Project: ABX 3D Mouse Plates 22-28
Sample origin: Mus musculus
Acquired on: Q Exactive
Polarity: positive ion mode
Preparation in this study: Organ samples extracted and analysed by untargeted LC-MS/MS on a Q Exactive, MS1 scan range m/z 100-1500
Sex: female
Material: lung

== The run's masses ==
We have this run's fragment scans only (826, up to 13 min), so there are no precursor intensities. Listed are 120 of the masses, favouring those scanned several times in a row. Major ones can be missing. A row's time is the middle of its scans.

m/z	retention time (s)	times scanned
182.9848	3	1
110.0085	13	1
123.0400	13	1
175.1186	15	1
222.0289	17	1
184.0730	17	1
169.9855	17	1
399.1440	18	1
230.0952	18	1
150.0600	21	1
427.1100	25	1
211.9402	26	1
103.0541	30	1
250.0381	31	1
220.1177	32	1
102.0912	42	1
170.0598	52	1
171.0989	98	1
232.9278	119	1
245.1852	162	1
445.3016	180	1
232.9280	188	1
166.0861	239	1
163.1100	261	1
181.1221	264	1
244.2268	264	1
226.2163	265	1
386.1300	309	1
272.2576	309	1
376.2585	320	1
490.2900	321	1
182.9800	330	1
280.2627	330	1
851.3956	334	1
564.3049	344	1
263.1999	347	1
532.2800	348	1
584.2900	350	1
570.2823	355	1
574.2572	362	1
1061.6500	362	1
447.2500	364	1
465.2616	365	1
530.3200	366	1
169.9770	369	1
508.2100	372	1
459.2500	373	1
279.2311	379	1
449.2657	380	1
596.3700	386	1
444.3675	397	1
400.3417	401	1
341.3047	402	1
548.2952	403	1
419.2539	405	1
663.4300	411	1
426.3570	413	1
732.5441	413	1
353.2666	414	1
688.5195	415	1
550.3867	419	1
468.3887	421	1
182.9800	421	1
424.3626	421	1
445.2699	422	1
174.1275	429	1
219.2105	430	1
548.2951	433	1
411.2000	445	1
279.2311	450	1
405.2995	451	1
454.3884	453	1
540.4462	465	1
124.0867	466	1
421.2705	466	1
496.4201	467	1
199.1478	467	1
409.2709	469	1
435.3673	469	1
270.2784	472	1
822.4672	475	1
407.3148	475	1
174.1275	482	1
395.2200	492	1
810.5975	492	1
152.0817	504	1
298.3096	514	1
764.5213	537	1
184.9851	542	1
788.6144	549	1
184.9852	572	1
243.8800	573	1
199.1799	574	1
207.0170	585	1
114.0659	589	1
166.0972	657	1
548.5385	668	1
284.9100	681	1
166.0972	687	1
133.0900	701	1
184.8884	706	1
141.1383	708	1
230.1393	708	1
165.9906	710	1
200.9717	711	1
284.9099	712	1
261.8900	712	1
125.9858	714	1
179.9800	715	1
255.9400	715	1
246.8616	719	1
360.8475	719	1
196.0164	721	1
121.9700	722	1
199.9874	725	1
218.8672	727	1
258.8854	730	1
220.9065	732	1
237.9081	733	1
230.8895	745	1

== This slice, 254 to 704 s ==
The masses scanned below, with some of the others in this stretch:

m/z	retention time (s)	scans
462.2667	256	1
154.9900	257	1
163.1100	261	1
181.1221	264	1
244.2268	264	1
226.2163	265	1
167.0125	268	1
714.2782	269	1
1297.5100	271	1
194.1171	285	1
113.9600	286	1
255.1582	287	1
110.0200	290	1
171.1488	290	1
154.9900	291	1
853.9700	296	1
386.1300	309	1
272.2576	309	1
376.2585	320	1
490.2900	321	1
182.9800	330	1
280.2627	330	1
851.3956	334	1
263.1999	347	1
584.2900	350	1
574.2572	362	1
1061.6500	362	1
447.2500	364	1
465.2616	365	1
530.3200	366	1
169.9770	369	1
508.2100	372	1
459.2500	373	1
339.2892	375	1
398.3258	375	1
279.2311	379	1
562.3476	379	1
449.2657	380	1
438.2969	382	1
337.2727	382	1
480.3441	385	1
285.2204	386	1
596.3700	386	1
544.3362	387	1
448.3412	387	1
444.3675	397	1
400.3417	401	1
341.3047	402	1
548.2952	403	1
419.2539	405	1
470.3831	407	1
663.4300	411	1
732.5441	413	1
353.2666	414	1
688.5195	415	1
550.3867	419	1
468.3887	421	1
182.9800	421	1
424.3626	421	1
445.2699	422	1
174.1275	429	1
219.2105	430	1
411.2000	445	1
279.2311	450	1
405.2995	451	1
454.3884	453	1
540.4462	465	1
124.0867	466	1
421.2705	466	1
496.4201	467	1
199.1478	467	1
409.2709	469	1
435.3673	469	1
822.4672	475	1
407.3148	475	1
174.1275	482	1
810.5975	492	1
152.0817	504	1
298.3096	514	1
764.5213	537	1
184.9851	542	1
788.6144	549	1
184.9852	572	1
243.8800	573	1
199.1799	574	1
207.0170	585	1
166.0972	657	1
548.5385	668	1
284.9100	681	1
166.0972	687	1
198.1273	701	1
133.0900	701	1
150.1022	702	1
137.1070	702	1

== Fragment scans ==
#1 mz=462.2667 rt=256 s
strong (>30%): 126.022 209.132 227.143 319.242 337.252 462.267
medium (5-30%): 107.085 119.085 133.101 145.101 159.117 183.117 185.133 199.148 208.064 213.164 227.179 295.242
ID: Tentative composition C26H40NO4S+. Estimated probability 0.64.
Fragment ions: 107.085 = C8H11+; 119.085 = C9H11+; 126.022 = C2H8NO3S+; 133.101 = C10H13+; 145.101 = C11H13+; 159.117 = C12H15+; 183.117 = C14H15+; 185.133 = C14H17+; 199.148 = C15H19+; 208.064 = C7H14NO4S+; 209.132 = C16H17+; 213.164 = C16H21+; 227.143 = C16H19O+; 227.179 = C17H23+; 295.242 = C22H31+ (C4H9NO4S lost); 319.242 = C24H31+; 337.252 = C24H33O+ (C2H7NO3S lost); 462.267 = C26H40NO4S+ precursor

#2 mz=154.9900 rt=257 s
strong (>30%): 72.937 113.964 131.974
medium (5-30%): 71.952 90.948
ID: Reads as inorganic or metal-containing ion. Estimated probability 0.80.

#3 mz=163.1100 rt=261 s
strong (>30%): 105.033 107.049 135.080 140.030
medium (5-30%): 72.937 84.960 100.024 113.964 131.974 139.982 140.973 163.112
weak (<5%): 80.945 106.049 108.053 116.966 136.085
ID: C11H15O+; most likely C11H14O as [M+H]+. No structure assigned. Estimated probability 0.86.
Fragment ions: 105.033 = C7H5O+ (C4H10 lost); 107.049 = C7H7O+ (C4H8 lost); 135.080 = C9H11O+ (C2H4 lost); 163.112 = C11H15O+ precursor

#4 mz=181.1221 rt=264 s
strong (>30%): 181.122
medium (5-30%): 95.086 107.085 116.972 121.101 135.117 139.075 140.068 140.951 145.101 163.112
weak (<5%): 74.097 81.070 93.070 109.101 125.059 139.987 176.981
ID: [M+H]+ of C11H16O2, probably Dihydroactinidiolide, CC1(C)CCCC2(C)OC(=O)C=C12. Estimated probability 0.87.
Fragment ions: 81.070 = C6H9+ (C5H8O2 lost); 93.070 = C7H9+ (C4H8O2 lost); 95.086 = C7H11+ (C4H6O2 lost); 107.085 = C8H11+ (C3H6O2 lost); 109.101 = C8H13+ (C3H4O2 lost); 121.101 = C9H13+ (C2H4O2 lost); 125.059 = C7H9O2+ (C4H8 lost); 135.117 = C10H15+ (CH2O2 lost); 139.075 = C8H11O2+ (C3H6 lost); 145.101 = C11H13+ (2 H2O lost); 163.112 = C11H15O+ (H2O lost); 181.122 = C11H17O2+ precursor
Candidates for C11H16O2 [M+H]+, with the chance of each: Dihydroactinidiolide, CC1(C)CCCC2(C)OC(=O)C=C12: 0.87; none of these: 0.13

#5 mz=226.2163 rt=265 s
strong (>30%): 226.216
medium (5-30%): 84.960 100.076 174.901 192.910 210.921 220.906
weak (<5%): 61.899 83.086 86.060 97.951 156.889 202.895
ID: Composition C14H28NO+; not identified further. This scan alone may not settle the call.

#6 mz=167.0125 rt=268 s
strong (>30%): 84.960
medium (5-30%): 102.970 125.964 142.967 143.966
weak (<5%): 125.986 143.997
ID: Reads as inorganic or metal-containing ion. Estimated probability 0.80.

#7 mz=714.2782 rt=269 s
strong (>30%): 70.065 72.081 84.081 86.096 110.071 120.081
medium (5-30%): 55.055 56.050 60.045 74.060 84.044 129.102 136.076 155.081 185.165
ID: Low-mass fragments fit 155.081 C7H11N2O2+, 136.076 C8H10NO+, 129.102 C6H13N2O+, 120.081 C8H10N+, 110.071 C5H8N3+, 86.096 C5H12N+, 84.081 C5H10N+, 84.044 C4H6NO+, 74.060 C3H8NO+, 72.081 C4H10N+, 70.065 C4H8N+, 60.045 C2H6NO+, 56.050 C3H6N+, 55.055 C4H7+. Possible markers: 120.081 (phenylalanine immonium), 110.071 (histidine immonium), 86.096 (leucine or isoleucine immonium). No confident formula. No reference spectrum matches.

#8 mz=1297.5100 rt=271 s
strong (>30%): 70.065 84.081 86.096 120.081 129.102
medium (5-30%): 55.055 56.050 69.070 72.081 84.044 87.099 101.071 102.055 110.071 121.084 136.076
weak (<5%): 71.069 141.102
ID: Low-mass fragments fit 136.076 C8H10NO+, 129.102 C6H13N2O+, 120.081 C8H10N+, 110.071 C5H8N3+, 102.055 C4H8NO2+, 101.071 C4H9N2O+, 86.096 C5H12N+, 84.081 C5H10N+, 84.044 C4H6NO+, 72.081 C4H10N+, 70.065 C4H8N+, 69.070 C5H9+, 56.050 C3H6N+, 55.055 C4H7+. Possible markers: 136.076 (tyrosine immonium), 120.081 (phenylalanine immonium), 110.071 (histidine immonium). No confident formula. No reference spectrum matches.

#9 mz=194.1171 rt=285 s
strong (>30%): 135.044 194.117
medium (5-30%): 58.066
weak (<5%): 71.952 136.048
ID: Tentatively (4-carboxyphenyl)methyl-trimethylazanium, C[N+](C)(C)Cc1ccc(C(=O)O)cc1 (C11H16NO2, [M]+). Estimated probability 0.57.
Fragment ions: 58.066 = C3H8N+ (C8H8O2 lost); 135.044 = C8H7O2+ (C3H9N lost); 194.117 = C11H16NO2+ precursor
Candidates for C11H16NO2 [M]+, with the chance of each: (4-carboxyphenyl)methyl-trimethylazanium, C[N+](C)(C)Cc1ccc(C(=O)O)cc1: 0.57; (3-carboxyphenyl)methyl-trimethylazanium, C[N+](C)(C)Cc1cccc(C(=O)O)c1: 0.06; none of these: 0.37

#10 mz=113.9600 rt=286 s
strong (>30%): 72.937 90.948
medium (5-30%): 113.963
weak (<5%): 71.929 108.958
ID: Reads as inorganic or metal-containing ion. Estimated probability 0.80.

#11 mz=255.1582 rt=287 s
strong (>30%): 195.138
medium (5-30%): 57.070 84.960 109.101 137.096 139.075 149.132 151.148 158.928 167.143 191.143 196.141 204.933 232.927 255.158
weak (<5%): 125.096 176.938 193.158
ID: C14H23O4+; most likely C14H22O4 as [M+H]+. No structure assigned. Estimated probability 0.89.
Fragment ions: 57.070 = C4H9+ (C10H14O4 lost); 109.101 = C8H13+ (C6H10O4 lost); 125.096 = C8H13O+ (C6H10O3 lost); 137.096 = C9H13O+ (C5H10O3 lost); 139.075 = C8H11O2+ (C6H12O2 lost); 149.132 = C11H17+ (C3H6O4 lost); 151.148 = C11H19+ (C3H4O4 lost); 167.143 = C11H19O+ (C3H4O3 lost); 191.143 = C13H19O+ (CH2O2 + H2O lost); 193.158 = C13H21O+ (CH2O3 lost); 195.138 = C12H19O2+ (C2H4O2 lost); 255.158 = C14H23O4+ precursor

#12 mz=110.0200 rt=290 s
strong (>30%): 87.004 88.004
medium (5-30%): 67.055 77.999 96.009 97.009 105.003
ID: Reads as inorganic or metal-containing ion. Estimated probability 0.91.

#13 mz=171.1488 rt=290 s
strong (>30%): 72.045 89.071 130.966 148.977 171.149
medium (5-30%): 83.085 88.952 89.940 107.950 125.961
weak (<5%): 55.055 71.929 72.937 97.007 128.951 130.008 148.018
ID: Tentative composition C9H19N2O+.

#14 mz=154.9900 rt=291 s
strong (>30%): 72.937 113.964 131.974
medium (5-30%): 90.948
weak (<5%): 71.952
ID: Reads as inorganic or metal-containing ion. Estimated probability 0.80.

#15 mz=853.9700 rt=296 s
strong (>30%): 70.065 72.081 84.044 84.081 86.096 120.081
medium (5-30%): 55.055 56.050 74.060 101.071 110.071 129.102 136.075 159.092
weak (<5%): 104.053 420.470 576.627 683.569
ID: Low-mass fragments fit 159.092 C10H11N2+, 136.075 C8H10NO+, 129.102 C6H13N2O+, 120.081 C8H10N+, 110.071 C5H8N3+, 101.071 C4H9N2O+, 86.096 C5H12N+, 84.081 C5H10N+, 84.044 C4H6NO+, 74.060 C3H8NO+, 72.081 C4H10N+, 70.065 C4H8N+, 56.050 C3H6N+, 55.055 C4H7+. Possible markers: 136.075 (tyrosine immonium), 120.081 (phenylalanine immonium), 110.071 (histidine immonium). No confident formula. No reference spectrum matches.

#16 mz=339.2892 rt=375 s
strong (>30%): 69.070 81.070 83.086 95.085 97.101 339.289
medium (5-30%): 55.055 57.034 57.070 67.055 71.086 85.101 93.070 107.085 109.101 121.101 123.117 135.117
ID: C21H39O3+; most likely C21H40O4 as [M+H-H2O]+. No structure assigned. Estimated probability 0.98. Class: Glycerolipids.
Fragment ions: 55.055 = C4H7+; 57.034 = C3H5O+; 57.070 = C4H9+; 67.055 = C5H7+; 69.070 = C5H9+; 71.086 = C5H11+; 81.070 = C6H9+; 83.086 = C6H11+; 85.101 = C6H13+; 93.070 = C7H9+; 95.085 = C7H11+; 97.101 = C7H13+; 107.085 = C8H11+; 109.101 = C8H13+; 121.101 = C9H13+; 123.117 = C9H15+; 135.117 = C10H15+; 339.289 = C21H39O3+ precursor

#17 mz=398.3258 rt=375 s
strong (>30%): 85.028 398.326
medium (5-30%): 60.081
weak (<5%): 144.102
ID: Composition C23H44NO4+; not identified further. Estimated probability 1.00.
Fragment ions: 60.081 = C3H10N+; 85.028 = C4H5O2+; 398.326 = C23H44NO4+ precursor

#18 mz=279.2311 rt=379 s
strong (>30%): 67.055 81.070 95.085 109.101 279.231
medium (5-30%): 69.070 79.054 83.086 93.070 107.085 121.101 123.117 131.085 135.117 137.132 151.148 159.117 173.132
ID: Composition C18H31O2+; not identified further. Estimated probability 1.00.
Fragment ions: 67.055 = C5H7+; 69.070 = C5H9+; 79.054 = C6H7+; 81.070 = C6H9+ (C12H22O2 lost); 83.086 = C6H11+ (C12H20O2 lost); 93.070 = C7H9+ (C11H22O2 lost); 95.085 = C7H11+ (C11H20O2 lost); 107.085 = C8H11+ (C10H20O2 lost); 109.101 = C8H13+ (C10H18O2 lost); 121.101 = C9H13+ (C9H18O2 lost); 123.117 = C9H15+ (C9H16O2 lost); 131.085 = C10H11+; 135.117 = C10H15+ (C8H16O2 lost); 137.132 = C10H17+ (C8H14O2 lost); 151.148 = C11H19+ (C7H12O2 lost); 279.231 = C18H31O2+ precursor

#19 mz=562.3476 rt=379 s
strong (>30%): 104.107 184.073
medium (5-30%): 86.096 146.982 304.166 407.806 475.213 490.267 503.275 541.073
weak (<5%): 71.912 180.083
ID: Composition C26H54NNaO8P+; not identified further. Estimated probability 0.91.
Fragment ions: 86.096 = C5H12N+; 104.107 = C5H14NO+; 146.982 = C2H5NaO4P+; 503.275 = C23H45NaO8P+ (C3H9N lost)

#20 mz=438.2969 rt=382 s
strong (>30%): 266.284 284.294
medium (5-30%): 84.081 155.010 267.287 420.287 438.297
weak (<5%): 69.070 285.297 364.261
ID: Lipid LPE O-16:1 (C21H44NO6P, [M+H]+), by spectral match.
Fragment ions: 84.081 = C5H10N+; 155.010 = C3H8O5P+; 266.284 = C18H36N+ (C3H9O6P lost); 284.294 = C18H38NO+ (C3H7O5P lost); 364.261 = C18H39NO4P+ (C3H6O2 lost); 420.287 = C21H43NO5P+ (H2O lost); 438.297 = C21H45NO6P+ precursor

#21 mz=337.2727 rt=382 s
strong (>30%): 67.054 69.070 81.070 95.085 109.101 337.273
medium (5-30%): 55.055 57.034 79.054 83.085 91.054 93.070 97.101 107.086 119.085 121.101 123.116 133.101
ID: Composition C21H37O3+; not identified further. Estimated probability 1.00.
Fragment ions: 55.055 = C4H7+; 57.034 = C3H5O+; 67.054 = C5H7+; 69.070 = C5H9+; 79.054 = C6H7+; 81.070 = C6H9+; 83.085 = C6H11+; 91.054 = C7H7+; 93.070 = C7H9+; 95.085 = C7H11+; 97.101 = C7H13+; 107.086 = C8H11+; 109.101 = C8H13+; 119.085 = C9H11+; 121.101 = C9H13+; 123.116 = C9H15+; 133.101 = C10H13+; 337.273 = C21H37O3+ precursor

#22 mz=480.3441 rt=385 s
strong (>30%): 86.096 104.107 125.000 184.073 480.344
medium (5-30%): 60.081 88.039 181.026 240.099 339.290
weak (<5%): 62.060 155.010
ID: C24H51NO6P+; most likely C24H50NO6P as [M+H]+. No structure assigned. Estimated probability 0.95. Class: Glycerophospholipids.
Fragment ions: 60.081 = C3H10N+; 62.060 = C2H8NO+; 86.096 = C5H12N+; 88.039 = C3H6NO2+; 104.107 = C5H14NO+; 125.000 = C2H6O4P+; 155.010 = C3H8O5P+; 181.026 = C5H10O5P+; 184.073 = C5H15NO4P+; 240.099 = C8H19NO5P+; 339.290 = C21H39O3+; 480.344 = C24H51NO6P+ precursor

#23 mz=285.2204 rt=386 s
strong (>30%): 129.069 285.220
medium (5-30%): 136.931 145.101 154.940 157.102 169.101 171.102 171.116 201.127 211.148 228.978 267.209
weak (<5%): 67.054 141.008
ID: Composition C20H29O+; not identified further. Estimated probability 0.98.
Fragment ions: 67.054 = C5H7+; 129.069 = C10H9+ (C10H20O lost); 145.101 = C11H13+ (C9H16O lost); 157.102 = C12H13+ (C8H16O lost); 169.101 = C13H13+ (C7H16O lost); 171.116 = C13H15+ (C7H14O lost); 201.127 = C14H17O+ (C6H12 lost); 211.148 = C16H19+ (C4H10O lost); 267.209 = C20H27+ (H2O lost); 285.220 = C20H29O+ precursor

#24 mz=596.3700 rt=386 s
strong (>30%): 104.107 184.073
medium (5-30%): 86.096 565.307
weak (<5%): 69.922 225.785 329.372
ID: lysophosphatidylcholine; LPC 24:6; C32H54NO7P; [M+H]+.
Fragment ions: 86.096 = C5H12N+; 104.107 = C5H14NO+; 184.073 = C5H15NO4P+

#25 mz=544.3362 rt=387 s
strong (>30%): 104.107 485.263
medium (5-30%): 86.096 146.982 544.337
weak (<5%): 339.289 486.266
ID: LPC 18:1, C26H52NO7P, [M+Na]+ (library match).
Fragment ions: 86.096 = C5H12N+; 104.107 = C5H14NO+; 146.982 = C2H5NaO4P+; 339.289 = C21H39O3+; 485.263 = C23H43NaO7P+ (C3H9N lost); 544.337 = C26H52NNaO7P+ precursor

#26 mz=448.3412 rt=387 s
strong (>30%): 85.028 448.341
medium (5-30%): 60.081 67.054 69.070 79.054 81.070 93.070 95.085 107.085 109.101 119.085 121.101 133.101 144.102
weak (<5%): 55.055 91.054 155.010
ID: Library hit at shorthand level: CAR 20:4 | C27H45NO4 | [M+H]+. Double-bond position and branching are not determined.
Fragment ions: 55.055 = C4H7+; 60.081 = C3H10N+; 67.054 = C5H7+; 69.070 = C5H9+; 79.054 = C6H7+; 81.070 = C6H9+; 85.028 = C4H5O2+; 91.054 = C7H7+; 93.070 = C7H9+; 95.085 = C7H11+; 107.085 = C8H11+; 109.101 = C8H13+; 119.085 = C9H11+; 121.101 = C9H13+; 133.101 = C10H13+; 144.102 = C7H14NO2+; 448.341 = C27H46NO4+ precursor

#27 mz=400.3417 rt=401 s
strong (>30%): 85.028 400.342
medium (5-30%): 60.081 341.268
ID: Composition C23H46NO4+; not identified further. Estimated probability 1.00. Class: Fatty Acyls.
Fragment ions: 60.081 = C3H10N+; 85.028 = C4H5O2+; 341.268 = C20H37O4+ (C3H9N lost); 400.342 = C23H46NO4+ precursor

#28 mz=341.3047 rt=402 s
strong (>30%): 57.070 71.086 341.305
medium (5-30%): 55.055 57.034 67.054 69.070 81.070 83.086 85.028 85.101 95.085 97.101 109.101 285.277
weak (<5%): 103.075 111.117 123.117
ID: Composition C21H41O3+; not identified further. Estimated probability 1.00. Class: Glycerolipids.
Fragment ions: 55.055 = C4H7+; 57.034 = C3H5O+; 57.070 = C4H9+; 67.054 = C5H7+; 69.070 = C5H9+; 71.086 = C5H11+; 81.070 = C6H9+; 83.086 = C6H11+; 85.028 = C4H5O2+; 85.101 = C6H13+; 95.085 = C7H11+; 97.101 = C7H13+; 109.101 = C8H13+; 111.117 = C8H15+; 123.117 = C9H15+; 285.277 = C18H37O2+ (C3H4O lost); 341.305 = C21H41O3+ precursor

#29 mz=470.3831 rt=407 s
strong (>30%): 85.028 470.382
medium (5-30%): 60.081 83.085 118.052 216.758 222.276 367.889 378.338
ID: Level 3: CAR 20:1;O | C27H51NO5 | [M+H]+.
Fragment ions: 60.081 = C3H10N+; 83.085 = C6H11+; 85.028 = C4H5O2+; 470.382 = C27H52NO5+ precursor

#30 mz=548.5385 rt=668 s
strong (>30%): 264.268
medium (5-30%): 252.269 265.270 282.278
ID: The fragments point to ceramide: Cer 18:1;O2/18:0, C36H71NO3, [M+H-H2O]+.
Fragment ions: 252.269 = C17H34N+; 264.268 = C18H34N+; 282.278 = C18H36NO+

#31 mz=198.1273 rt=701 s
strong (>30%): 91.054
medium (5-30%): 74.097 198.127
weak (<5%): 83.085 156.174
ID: Composition C14H16N+; not identified further. Estimated probability 1.00. Class: Benzene and substituted derivatives.
Fragment ions: 91.054 = C7H7+ (C7H9N lost); 198.127 = C14H16N+ precursor

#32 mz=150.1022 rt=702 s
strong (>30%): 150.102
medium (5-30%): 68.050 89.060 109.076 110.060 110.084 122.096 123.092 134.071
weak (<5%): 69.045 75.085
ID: Composition C8H12N3+; not identified further. Estimated probability 0.99.
Fragment ions: 68.050 = C4H6N+ (C4H6N2 lost); 69.045 = C3H5N2+ (C5H7N lost); 109.076 = C6H9N2+ (C2H3N lost); 123.092 = C7H11N2+ (HCN lost); 134.071 = C7H8N3+ (CH4 lost); 150.102 = C8H12N3+ precursor

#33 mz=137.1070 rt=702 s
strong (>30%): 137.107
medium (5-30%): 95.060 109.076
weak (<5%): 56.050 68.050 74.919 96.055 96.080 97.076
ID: Composition C8H13N2+; not identified further. Estimated probability 0.98.
Fragment ions: 56.050 = C3H6N+ (C5H7N lost); 68.050 = C4H6N+ (C4H7N lost); 95.060 = C5H7N2+ (C3H6 lost); 96.080 = C6H10N+ (C2H3N lost); 97.076 = C5H9N2+ (C3H4 lost); 109.076 = C6H9N2+ (C2H4 lost); 137.107 = C8H13N2+ precursor

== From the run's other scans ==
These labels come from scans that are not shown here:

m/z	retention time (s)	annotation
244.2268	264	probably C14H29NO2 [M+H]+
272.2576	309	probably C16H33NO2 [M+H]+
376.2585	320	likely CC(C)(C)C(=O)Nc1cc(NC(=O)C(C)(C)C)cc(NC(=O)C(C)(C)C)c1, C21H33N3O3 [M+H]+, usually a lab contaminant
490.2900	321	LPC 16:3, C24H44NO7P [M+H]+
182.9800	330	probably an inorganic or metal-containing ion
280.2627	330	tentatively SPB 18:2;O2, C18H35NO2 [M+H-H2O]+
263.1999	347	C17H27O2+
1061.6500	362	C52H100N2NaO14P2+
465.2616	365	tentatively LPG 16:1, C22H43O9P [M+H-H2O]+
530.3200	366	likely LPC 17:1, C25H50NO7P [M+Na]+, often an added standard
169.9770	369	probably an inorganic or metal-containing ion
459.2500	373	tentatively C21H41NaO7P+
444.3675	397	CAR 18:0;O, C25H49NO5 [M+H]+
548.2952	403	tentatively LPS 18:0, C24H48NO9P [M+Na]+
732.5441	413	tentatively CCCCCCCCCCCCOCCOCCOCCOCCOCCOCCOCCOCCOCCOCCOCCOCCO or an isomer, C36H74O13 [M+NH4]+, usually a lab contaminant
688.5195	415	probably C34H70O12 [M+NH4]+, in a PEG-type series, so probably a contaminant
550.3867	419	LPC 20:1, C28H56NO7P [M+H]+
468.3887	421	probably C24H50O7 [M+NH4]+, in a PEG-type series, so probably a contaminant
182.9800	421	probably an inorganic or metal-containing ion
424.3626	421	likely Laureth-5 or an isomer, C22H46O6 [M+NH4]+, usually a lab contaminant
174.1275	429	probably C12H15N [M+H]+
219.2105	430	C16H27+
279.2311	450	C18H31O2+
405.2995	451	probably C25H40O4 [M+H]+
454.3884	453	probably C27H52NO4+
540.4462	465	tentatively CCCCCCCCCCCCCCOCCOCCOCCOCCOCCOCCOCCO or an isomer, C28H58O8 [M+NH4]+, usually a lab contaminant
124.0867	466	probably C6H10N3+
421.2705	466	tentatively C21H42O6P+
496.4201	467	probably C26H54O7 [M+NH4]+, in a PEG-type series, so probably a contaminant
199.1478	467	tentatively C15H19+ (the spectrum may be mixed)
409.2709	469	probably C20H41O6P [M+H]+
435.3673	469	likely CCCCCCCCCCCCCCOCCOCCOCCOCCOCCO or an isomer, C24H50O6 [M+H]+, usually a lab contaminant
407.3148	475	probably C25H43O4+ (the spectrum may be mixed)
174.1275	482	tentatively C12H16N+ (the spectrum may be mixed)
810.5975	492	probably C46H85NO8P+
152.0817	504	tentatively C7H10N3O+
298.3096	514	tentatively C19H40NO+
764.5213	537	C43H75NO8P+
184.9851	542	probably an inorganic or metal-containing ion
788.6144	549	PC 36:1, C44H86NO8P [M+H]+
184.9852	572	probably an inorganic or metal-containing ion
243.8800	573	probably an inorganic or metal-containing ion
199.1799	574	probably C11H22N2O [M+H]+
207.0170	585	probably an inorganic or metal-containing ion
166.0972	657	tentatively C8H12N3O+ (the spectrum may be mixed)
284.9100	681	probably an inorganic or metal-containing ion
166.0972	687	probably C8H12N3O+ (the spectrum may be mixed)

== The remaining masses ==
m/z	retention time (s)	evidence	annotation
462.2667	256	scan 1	tentatively C26H40NO4S+
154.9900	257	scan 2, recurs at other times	probably an inorganic or metal-containing ion (perhaps background, or a peak's tail)
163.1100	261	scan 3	probably C11H14O [M+H]+
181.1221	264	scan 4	likely Dihydroactinidiolide, C11H16O2 [M+H]+
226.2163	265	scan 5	probably C14H28NO+
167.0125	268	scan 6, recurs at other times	probably an inorganic or metal-containing ion (perhaps background, or a peak's tail)
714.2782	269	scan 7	unknown
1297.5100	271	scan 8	unknown
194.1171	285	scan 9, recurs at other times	tentatively (4-carboxyphenyl)methyl-trimethylazanium, C11H16NO2 [M]+, usually a lab contaminant (perhaps background, or a peak's tail)
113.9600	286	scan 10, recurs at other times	probably an inorganic or metal-containing ion (perhaps background, or a peak's tail)
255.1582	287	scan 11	probably C14H22O4 [M+H]+
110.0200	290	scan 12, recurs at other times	probably an inorganic or metal-containing ion (perhaps background, or a peak's tail)
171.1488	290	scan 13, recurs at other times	tentatively C9H19N2O+ (perhaps background, or a peak's tail)
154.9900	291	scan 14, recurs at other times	probably an inorganic or metal-containing ion (perhaps background, or a peak's tail)
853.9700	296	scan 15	unknown
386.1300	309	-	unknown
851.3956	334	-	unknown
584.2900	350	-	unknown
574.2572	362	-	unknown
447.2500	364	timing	probably [M+H-2H2O]+ of the molecule that gives 465.2616 (tentatively LPG 16:1)
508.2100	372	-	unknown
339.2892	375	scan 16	probably C21H40O4 [M+H-H2O]+
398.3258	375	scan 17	C23H44NO4+
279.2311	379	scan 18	C18H31O2+
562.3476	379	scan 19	C26H54NNaO8P+
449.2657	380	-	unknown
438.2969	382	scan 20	putatively LPE O-16:1, C21H44NO6P [M+H]+
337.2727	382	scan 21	C21H37O3+
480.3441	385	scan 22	probably C24H50NO6P [M+H]+
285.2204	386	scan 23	C20H29O+
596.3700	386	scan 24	LPC 24:6, C32H54NO7P [M+H]+
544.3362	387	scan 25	putatively LPC 18:1, C26H52NO7P [M+Na]+
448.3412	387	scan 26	putatively CAR 20:4, C27H45NO4 [M+H]+
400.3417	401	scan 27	C23H46NO4+
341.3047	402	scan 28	C21H41O3+
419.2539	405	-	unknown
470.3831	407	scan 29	CAR 20:1;O, C27H51NO5 [M+H]+
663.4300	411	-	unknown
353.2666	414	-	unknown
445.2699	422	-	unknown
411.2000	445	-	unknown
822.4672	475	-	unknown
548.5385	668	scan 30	Cer 18:1;O2/18:0, C36H71NO3 [M+H-H2O]+
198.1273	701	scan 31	C14H16N+
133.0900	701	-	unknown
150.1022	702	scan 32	C8H12N3+
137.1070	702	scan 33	C8H13N2+

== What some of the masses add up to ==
- At 365 s, 2 masses probably come from one molecule, tentatively LPG 16:1 (C22H43O9P): 465.2616 [M+H-H2O]+ and 447.2500 [M+H-2H2O]+.